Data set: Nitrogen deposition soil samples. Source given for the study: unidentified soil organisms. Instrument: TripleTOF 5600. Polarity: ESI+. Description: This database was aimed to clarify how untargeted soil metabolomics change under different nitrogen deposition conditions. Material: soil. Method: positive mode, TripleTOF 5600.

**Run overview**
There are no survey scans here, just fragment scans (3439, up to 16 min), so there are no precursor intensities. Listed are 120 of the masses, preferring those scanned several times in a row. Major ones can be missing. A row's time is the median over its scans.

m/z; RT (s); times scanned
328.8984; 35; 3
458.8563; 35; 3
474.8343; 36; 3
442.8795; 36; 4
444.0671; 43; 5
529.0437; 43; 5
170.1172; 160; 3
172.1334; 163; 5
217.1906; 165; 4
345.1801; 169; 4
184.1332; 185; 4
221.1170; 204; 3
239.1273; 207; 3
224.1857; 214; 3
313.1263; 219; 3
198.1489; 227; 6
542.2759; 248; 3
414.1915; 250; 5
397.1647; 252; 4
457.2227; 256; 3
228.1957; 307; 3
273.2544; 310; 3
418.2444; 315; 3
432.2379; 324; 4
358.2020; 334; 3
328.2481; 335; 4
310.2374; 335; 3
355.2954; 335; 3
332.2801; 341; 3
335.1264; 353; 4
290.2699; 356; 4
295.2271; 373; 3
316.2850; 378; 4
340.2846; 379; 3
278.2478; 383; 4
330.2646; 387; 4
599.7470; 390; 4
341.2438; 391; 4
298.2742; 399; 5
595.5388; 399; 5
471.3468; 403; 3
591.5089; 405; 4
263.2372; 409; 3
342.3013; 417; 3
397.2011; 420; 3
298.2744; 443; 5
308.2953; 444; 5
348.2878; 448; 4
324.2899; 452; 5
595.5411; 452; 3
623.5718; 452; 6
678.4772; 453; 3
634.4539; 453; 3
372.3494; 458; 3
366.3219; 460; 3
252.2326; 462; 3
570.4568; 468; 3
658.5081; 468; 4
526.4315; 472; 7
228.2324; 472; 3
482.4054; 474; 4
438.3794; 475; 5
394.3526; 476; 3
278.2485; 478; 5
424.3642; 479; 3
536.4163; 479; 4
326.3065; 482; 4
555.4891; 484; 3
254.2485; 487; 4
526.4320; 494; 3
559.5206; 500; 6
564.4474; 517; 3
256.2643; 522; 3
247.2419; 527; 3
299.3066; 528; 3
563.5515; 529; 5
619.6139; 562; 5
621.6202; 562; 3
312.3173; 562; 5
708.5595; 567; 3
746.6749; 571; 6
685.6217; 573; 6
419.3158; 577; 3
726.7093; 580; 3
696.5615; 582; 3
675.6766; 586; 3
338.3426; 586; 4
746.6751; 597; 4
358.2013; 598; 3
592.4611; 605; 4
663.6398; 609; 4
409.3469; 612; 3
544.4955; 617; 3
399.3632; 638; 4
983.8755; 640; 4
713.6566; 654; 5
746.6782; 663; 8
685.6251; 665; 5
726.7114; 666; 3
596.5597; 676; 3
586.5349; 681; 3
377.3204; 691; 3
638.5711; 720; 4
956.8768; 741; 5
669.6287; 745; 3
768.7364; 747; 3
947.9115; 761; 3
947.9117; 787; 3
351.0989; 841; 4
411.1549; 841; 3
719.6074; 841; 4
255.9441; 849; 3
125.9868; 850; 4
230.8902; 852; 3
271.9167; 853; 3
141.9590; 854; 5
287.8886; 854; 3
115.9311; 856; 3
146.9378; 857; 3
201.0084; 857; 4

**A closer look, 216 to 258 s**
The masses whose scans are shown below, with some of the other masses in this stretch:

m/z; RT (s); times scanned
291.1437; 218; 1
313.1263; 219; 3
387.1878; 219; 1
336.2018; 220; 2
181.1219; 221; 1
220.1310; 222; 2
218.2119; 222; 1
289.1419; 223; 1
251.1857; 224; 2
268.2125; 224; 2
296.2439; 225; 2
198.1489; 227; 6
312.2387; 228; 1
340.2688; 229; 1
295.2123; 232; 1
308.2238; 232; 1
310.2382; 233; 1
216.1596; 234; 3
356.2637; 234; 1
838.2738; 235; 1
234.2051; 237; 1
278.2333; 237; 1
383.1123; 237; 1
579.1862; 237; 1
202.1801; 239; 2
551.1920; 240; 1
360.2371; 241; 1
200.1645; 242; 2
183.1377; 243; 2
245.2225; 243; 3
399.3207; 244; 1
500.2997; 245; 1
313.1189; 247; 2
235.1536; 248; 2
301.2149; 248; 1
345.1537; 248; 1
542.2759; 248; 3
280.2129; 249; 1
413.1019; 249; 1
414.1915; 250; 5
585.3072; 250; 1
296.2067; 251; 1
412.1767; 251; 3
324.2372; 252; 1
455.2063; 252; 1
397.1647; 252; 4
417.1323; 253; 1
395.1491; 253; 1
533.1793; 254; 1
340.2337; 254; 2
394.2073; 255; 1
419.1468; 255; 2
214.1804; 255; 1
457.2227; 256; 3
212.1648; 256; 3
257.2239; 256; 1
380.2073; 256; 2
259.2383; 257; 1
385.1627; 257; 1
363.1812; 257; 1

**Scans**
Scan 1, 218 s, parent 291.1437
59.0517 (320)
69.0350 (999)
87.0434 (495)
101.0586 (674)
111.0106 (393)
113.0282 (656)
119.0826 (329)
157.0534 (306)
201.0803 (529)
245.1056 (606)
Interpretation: Tentatively COC(=O)CC(C)OC(=O)CC(C)OC(=O)CC(C)O or a related isomer (C13H22O7, [M+H]+). Some main peaks are unassigned, so the spectrum may be mixed.

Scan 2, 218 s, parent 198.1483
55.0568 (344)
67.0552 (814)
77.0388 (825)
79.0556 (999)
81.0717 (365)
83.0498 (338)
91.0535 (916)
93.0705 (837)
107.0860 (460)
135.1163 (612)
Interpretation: Ion formula C11H20NO2+; adduct and structure open.

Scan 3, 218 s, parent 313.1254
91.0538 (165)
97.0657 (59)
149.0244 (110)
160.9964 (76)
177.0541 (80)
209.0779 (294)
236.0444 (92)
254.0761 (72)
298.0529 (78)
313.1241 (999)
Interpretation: Comes out with scan 1, and the two masses fit one molecule, C13H22O7, as [M+H]+ there and [M+Na]+ here. So this ion is probably C13H22NaO7+.
Possible structures for C13H22O7 [M+Na]+ (probability): COC(=O)CC(C)OC(=O)CC(C)OC(=O)CC(C)O 0.19; something else 0.81

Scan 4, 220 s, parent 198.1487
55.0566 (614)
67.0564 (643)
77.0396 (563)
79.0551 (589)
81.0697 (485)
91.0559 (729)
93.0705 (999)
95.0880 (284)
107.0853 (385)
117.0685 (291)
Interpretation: Neutral losses: C3H9NO2 to 107.0853. Ion C11H20NO2+, likely [M+H]+ of C11H19NO2; structure open.

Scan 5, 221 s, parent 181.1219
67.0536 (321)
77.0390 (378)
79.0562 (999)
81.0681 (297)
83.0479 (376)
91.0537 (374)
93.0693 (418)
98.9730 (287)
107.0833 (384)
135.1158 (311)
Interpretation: Neutral losses: CH2O2 to 135.1158. Ion formula C11H17O2+; adduct and structure open. Some main peaks are unassigned, so the spectrum may be mixed.

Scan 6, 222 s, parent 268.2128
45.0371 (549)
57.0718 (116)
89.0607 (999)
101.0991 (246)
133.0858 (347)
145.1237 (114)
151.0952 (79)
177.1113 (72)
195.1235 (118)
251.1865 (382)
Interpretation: Neutral losses: NH3 to 251.1865. Likely Tetraethyleneglycol monobutyl ether, CCCCOCCOCCOCCOCCO (C12H26O5, [M+NH4]+). Class: Organooxygen compounds.
Possible structures for C12H26O5 [M+NH4]+ (probability): Tetraethyleneglycol monobutyl ether, CCCCOCCOCCOCCOCCO 0.89; something else 0.11

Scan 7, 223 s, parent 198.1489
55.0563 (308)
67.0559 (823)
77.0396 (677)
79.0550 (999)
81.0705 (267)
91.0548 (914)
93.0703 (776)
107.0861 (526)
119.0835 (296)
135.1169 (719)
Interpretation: Ion formula C11H20NO2+; adduct and structure open.

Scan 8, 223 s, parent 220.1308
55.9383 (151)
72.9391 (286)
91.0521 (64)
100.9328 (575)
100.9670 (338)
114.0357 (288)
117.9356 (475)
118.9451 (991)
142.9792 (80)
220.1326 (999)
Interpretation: Comes out with scan 4, and the two masses fit one molecule, C11H19NO2, as [M+H]+ there and [M+Na]+ here. So this ion is probably C11H19NNaO2+.

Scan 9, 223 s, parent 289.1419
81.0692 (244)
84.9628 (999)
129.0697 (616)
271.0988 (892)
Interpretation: Elutes with scan 6, and the two masses fit one molecule, C12H26O5, as [M+NH4]+ there and [M+K]+ here. The ion is then C12H26KO5+.

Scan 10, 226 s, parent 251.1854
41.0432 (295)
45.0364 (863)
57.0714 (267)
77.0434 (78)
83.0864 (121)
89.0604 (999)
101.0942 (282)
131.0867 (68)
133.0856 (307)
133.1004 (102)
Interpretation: Elutes with scan 6, and together they fit one molecule, C12H26O5, as [M+NH4]+ there and [M+H]+ here. Tentatively Tetraethyleneglycol monobutyl ether, CCCCOCCOCCOCCOCCO or a related isomer (C12H26O5, [M+H]+).
Possible structures for C12H26O5 [M+H]+ (probability): Tetraethyleneglycol monobutyl ether, CCCCOCCOCCOCCOCCO 0.36; something else 0.64

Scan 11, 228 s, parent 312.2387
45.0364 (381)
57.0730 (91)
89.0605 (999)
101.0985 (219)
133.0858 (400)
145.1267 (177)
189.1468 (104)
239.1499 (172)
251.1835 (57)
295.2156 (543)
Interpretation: Ion C14H34NO6+, likely [M+NH4]+ of C14H30O6; structure open.
Possible structures for C14H30O6 [M+NH4]+ (probability): 2-[2-[2-[2-(2-butoxyethoxy)ethoxy]ethoxy]ethoxy]ethanol, CCCCOCCOCCOCCOCCOCCO 0.46; something else 0.54

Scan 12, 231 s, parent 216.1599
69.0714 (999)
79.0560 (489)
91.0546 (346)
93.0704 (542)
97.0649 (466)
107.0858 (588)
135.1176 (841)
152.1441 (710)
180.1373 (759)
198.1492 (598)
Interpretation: Ion C11H22NO3+, likely [M+H]+ of C11H21NO3; structure open.
Possible structures for C11H21NO3 [M+H]+ (probability): 11-amino-11-oxoundecanoic acid, NC(=O)CCCCCCCCCC(=O)O (in silico) 0.18; something else 0.82

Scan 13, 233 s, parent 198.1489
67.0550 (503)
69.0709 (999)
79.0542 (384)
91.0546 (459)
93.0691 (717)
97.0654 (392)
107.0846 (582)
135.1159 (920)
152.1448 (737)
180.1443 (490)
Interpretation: Ion formula C11H20NO2+; adduct and structure open.

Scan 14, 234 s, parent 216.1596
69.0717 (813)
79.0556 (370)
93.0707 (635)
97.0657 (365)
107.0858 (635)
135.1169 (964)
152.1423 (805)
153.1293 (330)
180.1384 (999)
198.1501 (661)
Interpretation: Ion C11H22NO3+, likely [M+H]+ of C11H21NO3; structure open.
Possible structures for C11H21NO3 [M+H]+ (probability): 11-amino-11-oxoundecanoic acid, NC(=O)CCCCCCCCCC(=O)O (in silico) 0.18; something else 0.82

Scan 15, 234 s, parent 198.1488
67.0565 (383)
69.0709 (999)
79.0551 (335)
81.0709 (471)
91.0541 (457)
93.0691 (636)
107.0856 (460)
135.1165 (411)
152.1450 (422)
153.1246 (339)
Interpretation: Ion formula C11H20NO2+; adduct and structure open.

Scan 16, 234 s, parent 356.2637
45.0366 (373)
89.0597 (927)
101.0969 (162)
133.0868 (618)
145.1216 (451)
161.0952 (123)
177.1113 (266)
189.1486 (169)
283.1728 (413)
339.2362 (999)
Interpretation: Neutral losses: NH3 to 339.2362. [M+NH4]+ of C16H34O7; best candidate, uncertain: CCCCOCCOCCOCCOCCOCCOCCO. Class: Organooxygen compounds.
Possible structures for C16H34O7 [M+NH4]+ (probability): CCCCOCCOCCOCCOCCOCCOCCO 0.62; something else 0.38

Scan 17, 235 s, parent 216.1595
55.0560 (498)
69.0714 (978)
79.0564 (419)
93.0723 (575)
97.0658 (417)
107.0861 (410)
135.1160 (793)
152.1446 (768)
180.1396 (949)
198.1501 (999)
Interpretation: Ion C11H22NO3+, likely [M+H]+ of C11H21NO3; structure open. Class: Fatty Acyls.
Possible structures for C11H21NO3 [M+H]+ (probability): 11-amino-11-oxoundecanoic acid, NC(=O)CCCCCCCCCC(=O)O (in silico) 0.18; something else 0.82

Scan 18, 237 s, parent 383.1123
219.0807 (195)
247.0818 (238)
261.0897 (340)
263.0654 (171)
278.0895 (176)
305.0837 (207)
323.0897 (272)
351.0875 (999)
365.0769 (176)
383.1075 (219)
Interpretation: Neutral losses: CH4O to 351.0875, C2H4O2 to 323.0897. Formula candidates: C13H23N2O9S+, score 0.25. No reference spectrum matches.

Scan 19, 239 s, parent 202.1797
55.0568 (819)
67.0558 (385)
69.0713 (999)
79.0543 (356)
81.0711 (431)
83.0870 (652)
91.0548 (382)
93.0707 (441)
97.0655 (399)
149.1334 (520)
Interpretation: Ion formula C11H24NO2+; adduct and structure open.

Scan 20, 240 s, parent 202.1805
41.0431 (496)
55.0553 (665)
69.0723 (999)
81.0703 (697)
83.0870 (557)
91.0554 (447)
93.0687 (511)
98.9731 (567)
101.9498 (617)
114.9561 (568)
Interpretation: Ion formula C11H24NO2+; adduct and structure open. A better scan would help confirm this. Some main peaks are unassigned, so the spectrum may be mixed.

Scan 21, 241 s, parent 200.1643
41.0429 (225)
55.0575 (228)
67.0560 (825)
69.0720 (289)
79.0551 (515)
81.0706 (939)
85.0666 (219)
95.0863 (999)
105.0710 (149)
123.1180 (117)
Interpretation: Ion formula C11H22NO2+; adduct and structure open.

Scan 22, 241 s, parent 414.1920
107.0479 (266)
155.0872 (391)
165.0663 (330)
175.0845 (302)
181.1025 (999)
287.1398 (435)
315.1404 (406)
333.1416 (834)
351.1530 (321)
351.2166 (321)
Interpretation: Ion formula C23H28NO6+; adduct and structure open. A better scan would help confirm this.

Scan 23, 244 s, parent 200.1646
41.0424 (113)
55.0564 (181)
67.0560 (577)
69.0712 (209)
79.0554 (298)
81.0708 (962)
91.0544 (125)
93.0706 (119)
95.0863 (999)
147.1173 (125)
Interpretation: Ion formula C11H22NO2+; adduct and structure open.

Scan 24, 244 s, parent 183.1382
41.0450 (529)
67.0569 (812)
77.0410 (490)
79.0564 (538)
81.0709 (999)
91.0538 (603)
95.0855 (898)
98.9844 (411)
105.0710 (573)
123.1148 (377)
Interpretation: Ion formula C11H19O2+; adduct and structure open. Another ion of the same compound would help confirm this. Some main peaks are unassigned, so the spectrum may be mixed.

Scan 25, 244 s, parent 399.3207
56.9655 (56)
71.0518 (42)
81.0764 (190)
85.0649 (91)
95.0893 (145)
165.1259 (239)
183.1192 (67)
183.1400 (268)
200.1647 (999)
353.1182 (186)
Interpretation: The ion at 200.1647 would be the monomer if this is a proton-bound dimer. Formula candidates: C22H43N2O4+, score 0.15. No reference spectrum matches.

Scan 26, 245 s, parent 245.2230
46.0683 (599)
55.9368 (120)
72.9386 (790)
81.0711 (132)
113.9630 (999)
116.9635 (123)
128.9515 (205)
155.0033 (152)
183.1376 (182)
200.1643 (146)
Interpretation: Neutral losses: C2H7N to 200.1643. By mass alone: 81.0711 C6H9+. No confident formula. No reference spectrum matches.

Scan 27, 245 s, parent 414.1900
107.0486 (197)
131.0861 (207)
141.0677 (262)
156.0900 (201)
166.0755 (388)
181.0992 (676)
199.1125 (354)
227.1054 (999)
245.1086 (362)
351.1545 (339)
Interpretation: Best ion formula, uncertain: C23H28NO6+. A better scan would help confirm this.

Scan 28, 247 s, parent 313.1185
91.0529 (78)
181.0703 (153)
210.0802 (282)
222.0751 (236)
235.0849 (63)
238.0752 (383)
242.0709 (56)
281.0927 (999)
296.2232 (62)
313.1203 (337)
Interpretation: Ion C17H17N2O4+, likely [M+H]+ of C17H16N2O4; structure open.

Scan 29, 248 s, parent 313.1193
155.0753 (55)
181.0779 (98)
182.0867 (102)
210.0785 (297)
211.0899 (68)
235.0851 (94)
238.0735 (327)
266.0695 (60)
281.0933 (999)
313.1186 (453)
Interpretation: Ion C17H17N2O4+, likely [M+H]+ of C17H16N2O4; structure open.

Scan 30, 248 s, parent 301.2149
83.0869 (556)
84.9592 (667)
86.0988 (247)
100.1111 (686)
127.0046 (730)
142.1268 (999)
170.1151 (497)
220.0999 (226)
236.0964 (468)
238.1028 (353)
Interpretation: By mass alone: 100.1111 C6H14N+, 83.0869 C6H11+. No confident formula. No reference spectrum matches.

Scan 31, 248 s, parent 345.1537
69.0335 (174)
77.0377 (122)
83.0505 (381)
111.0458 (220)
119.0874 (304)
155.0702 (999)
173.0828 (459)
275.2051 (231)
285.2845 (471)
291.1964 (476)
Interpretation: By mass alone: 111.0458 C6H7O2+, 83.0505 C5H7O+. No confident formula. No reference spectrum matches.

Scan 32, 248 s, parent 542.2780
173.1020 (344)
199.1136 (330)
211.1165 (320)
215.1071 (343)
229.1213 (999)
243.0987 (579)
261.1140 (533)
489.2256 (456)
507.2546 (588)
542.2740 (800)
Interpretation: Ion formula C30H40NO8+; adduct and structure open. A better scan would help confirm this.

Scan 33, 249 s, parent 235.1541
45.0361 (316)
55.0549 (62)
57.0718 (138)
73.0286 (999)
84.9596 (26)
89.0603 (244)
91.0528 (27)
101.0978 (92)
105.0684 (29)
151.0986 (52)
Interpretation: Ion C11H23O5+, likely [M+H]+ of C11H22O5; structure open. Class: Carboxylic acids and derivatives.
Possible structures for C11H22O5 [M+H]+ (probability): 2-[2-(2-butoxyethoxy)ethoxy]ethyl formate, CCCCOCCOCCOCCOC=O 0.20; something else 0.80

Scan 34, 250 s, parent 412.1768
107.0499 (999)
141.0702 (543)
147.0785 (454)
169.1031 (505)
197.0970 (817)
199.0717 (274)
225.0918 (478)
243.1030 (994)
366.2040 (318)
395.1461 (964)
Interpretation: Ion C23H26NO6+, likely [M+NH4]+ of C23H22O6; structure open.
Possible structures for C23H22O6 [M+NH4]+ (probability): C=C1C(=O)OC2C3C(C)=CC(=O)C3=C(C)CC(OC(=O)Cc3ccc(O)cc3)C12 0.11; C=C1C(=O)OC2C1CCC(C)=C1C(=O)C=C(COC(=O)Cc3ccc(O)cc3)C12 (in silico) 0.03; C=C1CC(OC(=O)Cc2ccc(O)cc2)C2C(=C)C(=O)OC2C2C(=C)C(=O)CC12 (in silico) 0.03; something else 0.83

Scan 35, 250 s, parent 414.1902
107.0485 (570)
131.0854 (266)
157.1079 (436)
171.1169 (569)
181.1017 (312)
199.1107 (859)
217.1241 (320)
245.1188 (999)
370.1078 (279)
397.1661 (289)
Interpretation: Ion C23H28NO6+, likely [M+NH4]+ of C23H24O6; structure open.

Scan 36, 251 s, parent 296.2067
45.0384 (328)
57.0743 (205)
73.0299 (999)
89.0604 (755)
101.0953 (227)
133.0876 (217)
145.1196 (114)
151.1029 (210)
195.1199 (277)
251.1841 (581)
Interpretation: Ion C13H30NO6+, likely [M+NH4]+ of C13H26O6; structure open.
Possible structures for C13H26O6 [M+NH4]+ (probability): CCCCOCCOCCOCCOCCOC=O (in silico) 0.22; something else 0.78

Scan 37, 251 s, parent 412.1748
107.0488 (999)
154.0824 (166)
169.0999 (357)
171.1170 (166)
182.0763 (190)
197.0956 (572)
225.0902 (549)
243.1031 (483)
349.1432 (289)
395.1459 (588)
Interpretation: Ion C23H26NO6+, likely [M+NH4]+ of C23H22O6; structure open.
Possible structures for C23H22O6 [M+NH4]+ (probability): C=C1C(=O)OC2C3C(C)=CC(=O)C3=C(C)CC(OC(=O)Cc3ccc(O)cc3)C12 0.11; C=C1C(=O)OC2C1CCC(C)=C1C(=O)C=C(COC(=O)Cc3ccc(O)cc3)C12 (in silico) 0.03; C=C1CC(OC(=O)Cc2ccc(O)cc2)C2C(=C)C(=O)OC2C2C(=C)C(=O)CC12 (in silico) 0.03; something else 0.83

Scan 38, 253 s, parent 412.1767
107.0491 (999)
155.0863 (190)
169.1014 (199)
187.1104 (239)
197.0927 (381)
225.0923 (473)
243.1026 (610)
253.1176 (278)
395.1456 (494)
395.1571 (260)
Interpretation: Best ion formula, uncertain: C23H26NO6+.

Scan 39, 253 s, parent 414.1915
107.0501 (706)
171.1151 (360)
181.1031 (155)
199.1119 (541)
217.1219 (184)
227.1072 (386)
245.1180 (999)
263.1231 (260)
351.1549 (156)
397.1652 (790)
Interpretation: Ion C23H28NO6+, likely [M+NH4]+ of C23H24O6; structure open.

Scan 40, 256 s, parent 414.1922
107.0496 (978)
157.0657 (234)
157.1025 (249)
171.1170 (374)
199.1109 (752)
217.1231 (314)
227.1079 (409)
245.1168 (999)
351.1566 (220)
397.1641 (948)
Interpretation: Ion C23H28NO6+, likely [M+NH4]+ of C23H24O6; structure open.

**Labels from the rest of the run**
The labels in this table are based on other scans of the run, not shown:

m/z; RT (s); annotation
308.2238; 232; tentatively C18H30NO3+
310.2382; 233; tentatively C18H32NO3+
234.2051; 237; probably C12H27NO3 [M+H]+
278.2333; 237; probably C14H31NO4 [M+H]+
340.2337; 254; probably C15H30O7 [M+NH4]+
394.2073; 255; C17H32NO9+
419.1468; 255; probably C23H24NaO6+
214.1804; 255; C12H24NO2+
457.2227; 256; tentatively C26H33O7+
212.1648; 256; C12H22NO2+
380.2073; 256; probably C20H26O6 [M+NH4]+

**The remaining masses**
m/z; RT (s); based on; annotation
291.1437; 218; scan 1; tentatively COC(=O)CC(C)OC(=O)CC(C)OC(=O)CC(C)O or an isomer, C13H22O7 [M+H]+ (the spectrum may be mixed)
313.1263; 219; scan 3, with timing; probably [M+Na]+ of the molecule that gives 291.1437 (tentatively COC(=O)CC(C)OC(=O)CC(C)OC(=O)CC(C)O or an isomer)
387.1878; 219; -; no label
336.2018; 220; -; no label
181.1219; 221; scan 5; probably C11H17O2+ (the spectrum may be mixed)
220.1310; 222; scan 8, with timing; probably [M+Na]+ of the molecule that gives 198.1489 (C11H19NO2)
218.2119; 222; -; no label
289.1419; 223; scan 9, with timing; probably [M+K]+ of the molecule that gives 268.2125 (likely Tetraethyleneglycol monobutyl ether), usually a lab contaminant
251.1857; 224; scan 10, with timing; probably [M+H]+ of the molecule that gives 268.2125 (likely Tetraethyleneglycol monobutyl ether), usually a lab contaminant
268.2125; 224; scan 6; likely Tetraethyleneglycol monobutyl ether, C12H26O5 [M+NH4]+, usually a lab contaminant
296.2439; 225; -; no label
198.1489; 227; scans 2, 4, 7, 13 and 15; probably C11H19NO2 [M+H]+
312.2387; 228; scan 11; probably C14H30O6 [M+NH4]+
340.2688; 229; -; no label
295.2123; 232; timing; probably [M+H]+ of the molecule that gives 312.2387 (C14H30O6)
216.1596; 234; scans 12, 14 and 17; probably C11H21NO3 [M+H]+
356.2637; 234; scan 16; tentatively CCCCOCCOCCOCCOCCOCCOCCO, C16H34O7 [M+NH4]+, usually a lab contaminant
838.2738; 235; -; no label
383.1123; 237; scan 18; no label
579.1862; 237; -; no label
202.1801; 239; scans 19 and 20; C11H24NO2+
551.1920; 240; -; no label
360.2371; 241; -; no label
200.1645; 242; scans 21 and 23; C11H22NO2+
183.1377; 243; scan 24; probably C11H19O2+ (the spectrum may be mixed)
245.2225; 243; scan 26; no label
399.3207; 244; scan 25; no label
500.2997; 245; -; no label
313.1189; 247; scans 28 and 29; probably C17H16N2O4 [M+H]+
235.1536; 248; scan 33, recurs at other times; probably C11H22O5 [M+H]+ (perhaps background, or a peak's tail)
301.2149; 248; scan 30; no label
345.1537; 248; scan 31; no label
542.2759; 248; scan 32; probably C30H40NO8+
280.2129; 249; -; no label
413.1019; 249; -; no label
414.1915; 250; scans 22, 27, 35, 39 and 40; probably C23H24O6 [M+NH4]+
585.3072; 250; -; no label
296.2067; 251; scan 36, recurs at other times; probably C13H26O6 [M+NH4]+ (perhaps background, or a peak's tail)
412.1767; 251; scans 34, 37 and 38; probably C23H22O6 [M+NH4]+
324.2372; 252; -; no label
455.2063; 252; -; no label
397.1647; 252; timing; probably [M+H]+ of the molecule that gives 414.1915 (C23H24O6)
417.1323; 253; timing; probably [M+Na]+ of the molecule that gives 412.1767 (C23H22O6)
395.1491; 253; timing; probably [M+H]+ of the molecule that gives 412.1767 (C23H22O6)
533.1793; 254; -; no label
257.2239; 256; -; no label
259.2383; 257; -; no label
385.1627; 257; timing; probably [M+Na]+ of the molecule that gives 380.2073 (C20H26O6)
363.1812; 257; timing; probably [M+H]+ of the molecule that gives 380.2073 (C20H26O6)

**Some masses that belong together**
- At 218 s, 2 masses probably come from one molecule, tentatively COC(=O)CC(C)OC(=O)CC(C)OC(=O)CC(C)O or an isomer (C13H22O7): 291.1437 [M+H]+ and 313.1263 [M+Na]+.
- At 224 s, 3 masses probably come from one molecule, likely Tetraethyleneglycol monobutyl ether (C12H26O5), usually a lab contaminant: 268.2125 [M+NH4]+, 251.1857 [M+H]+ and 289.1419 [M+K]+.
- At 227 s, 2 masses probably come from one molecule, C11H19NO2: 198.1489 [M+H]+ and 220.1310 [M+Na]+.
- At 228 s, 2 masses probably come from one molecule, C14H30O6: 312.2387 [M+NH4]+ and 295.2123 [M+H]+.
- At 250 s, 2 masses probably come from one molecule, C23H24O6: 414.1915 [M+NH4]+ and 397.1647 [M+H]+.
- At 251 s, 3 masses probably come from one molecule, C23H22O6: 412.1767 [M+NH4]+, 395.1491 [M+H]+ and 417.1323 [M+Na]+.
- At 256 s, 3 masses probably come from one molecule, C20H26O6: 380.2073 [M+NH4]+, 363.1812 [M+H]+ and 385.1627 [M+Na]+.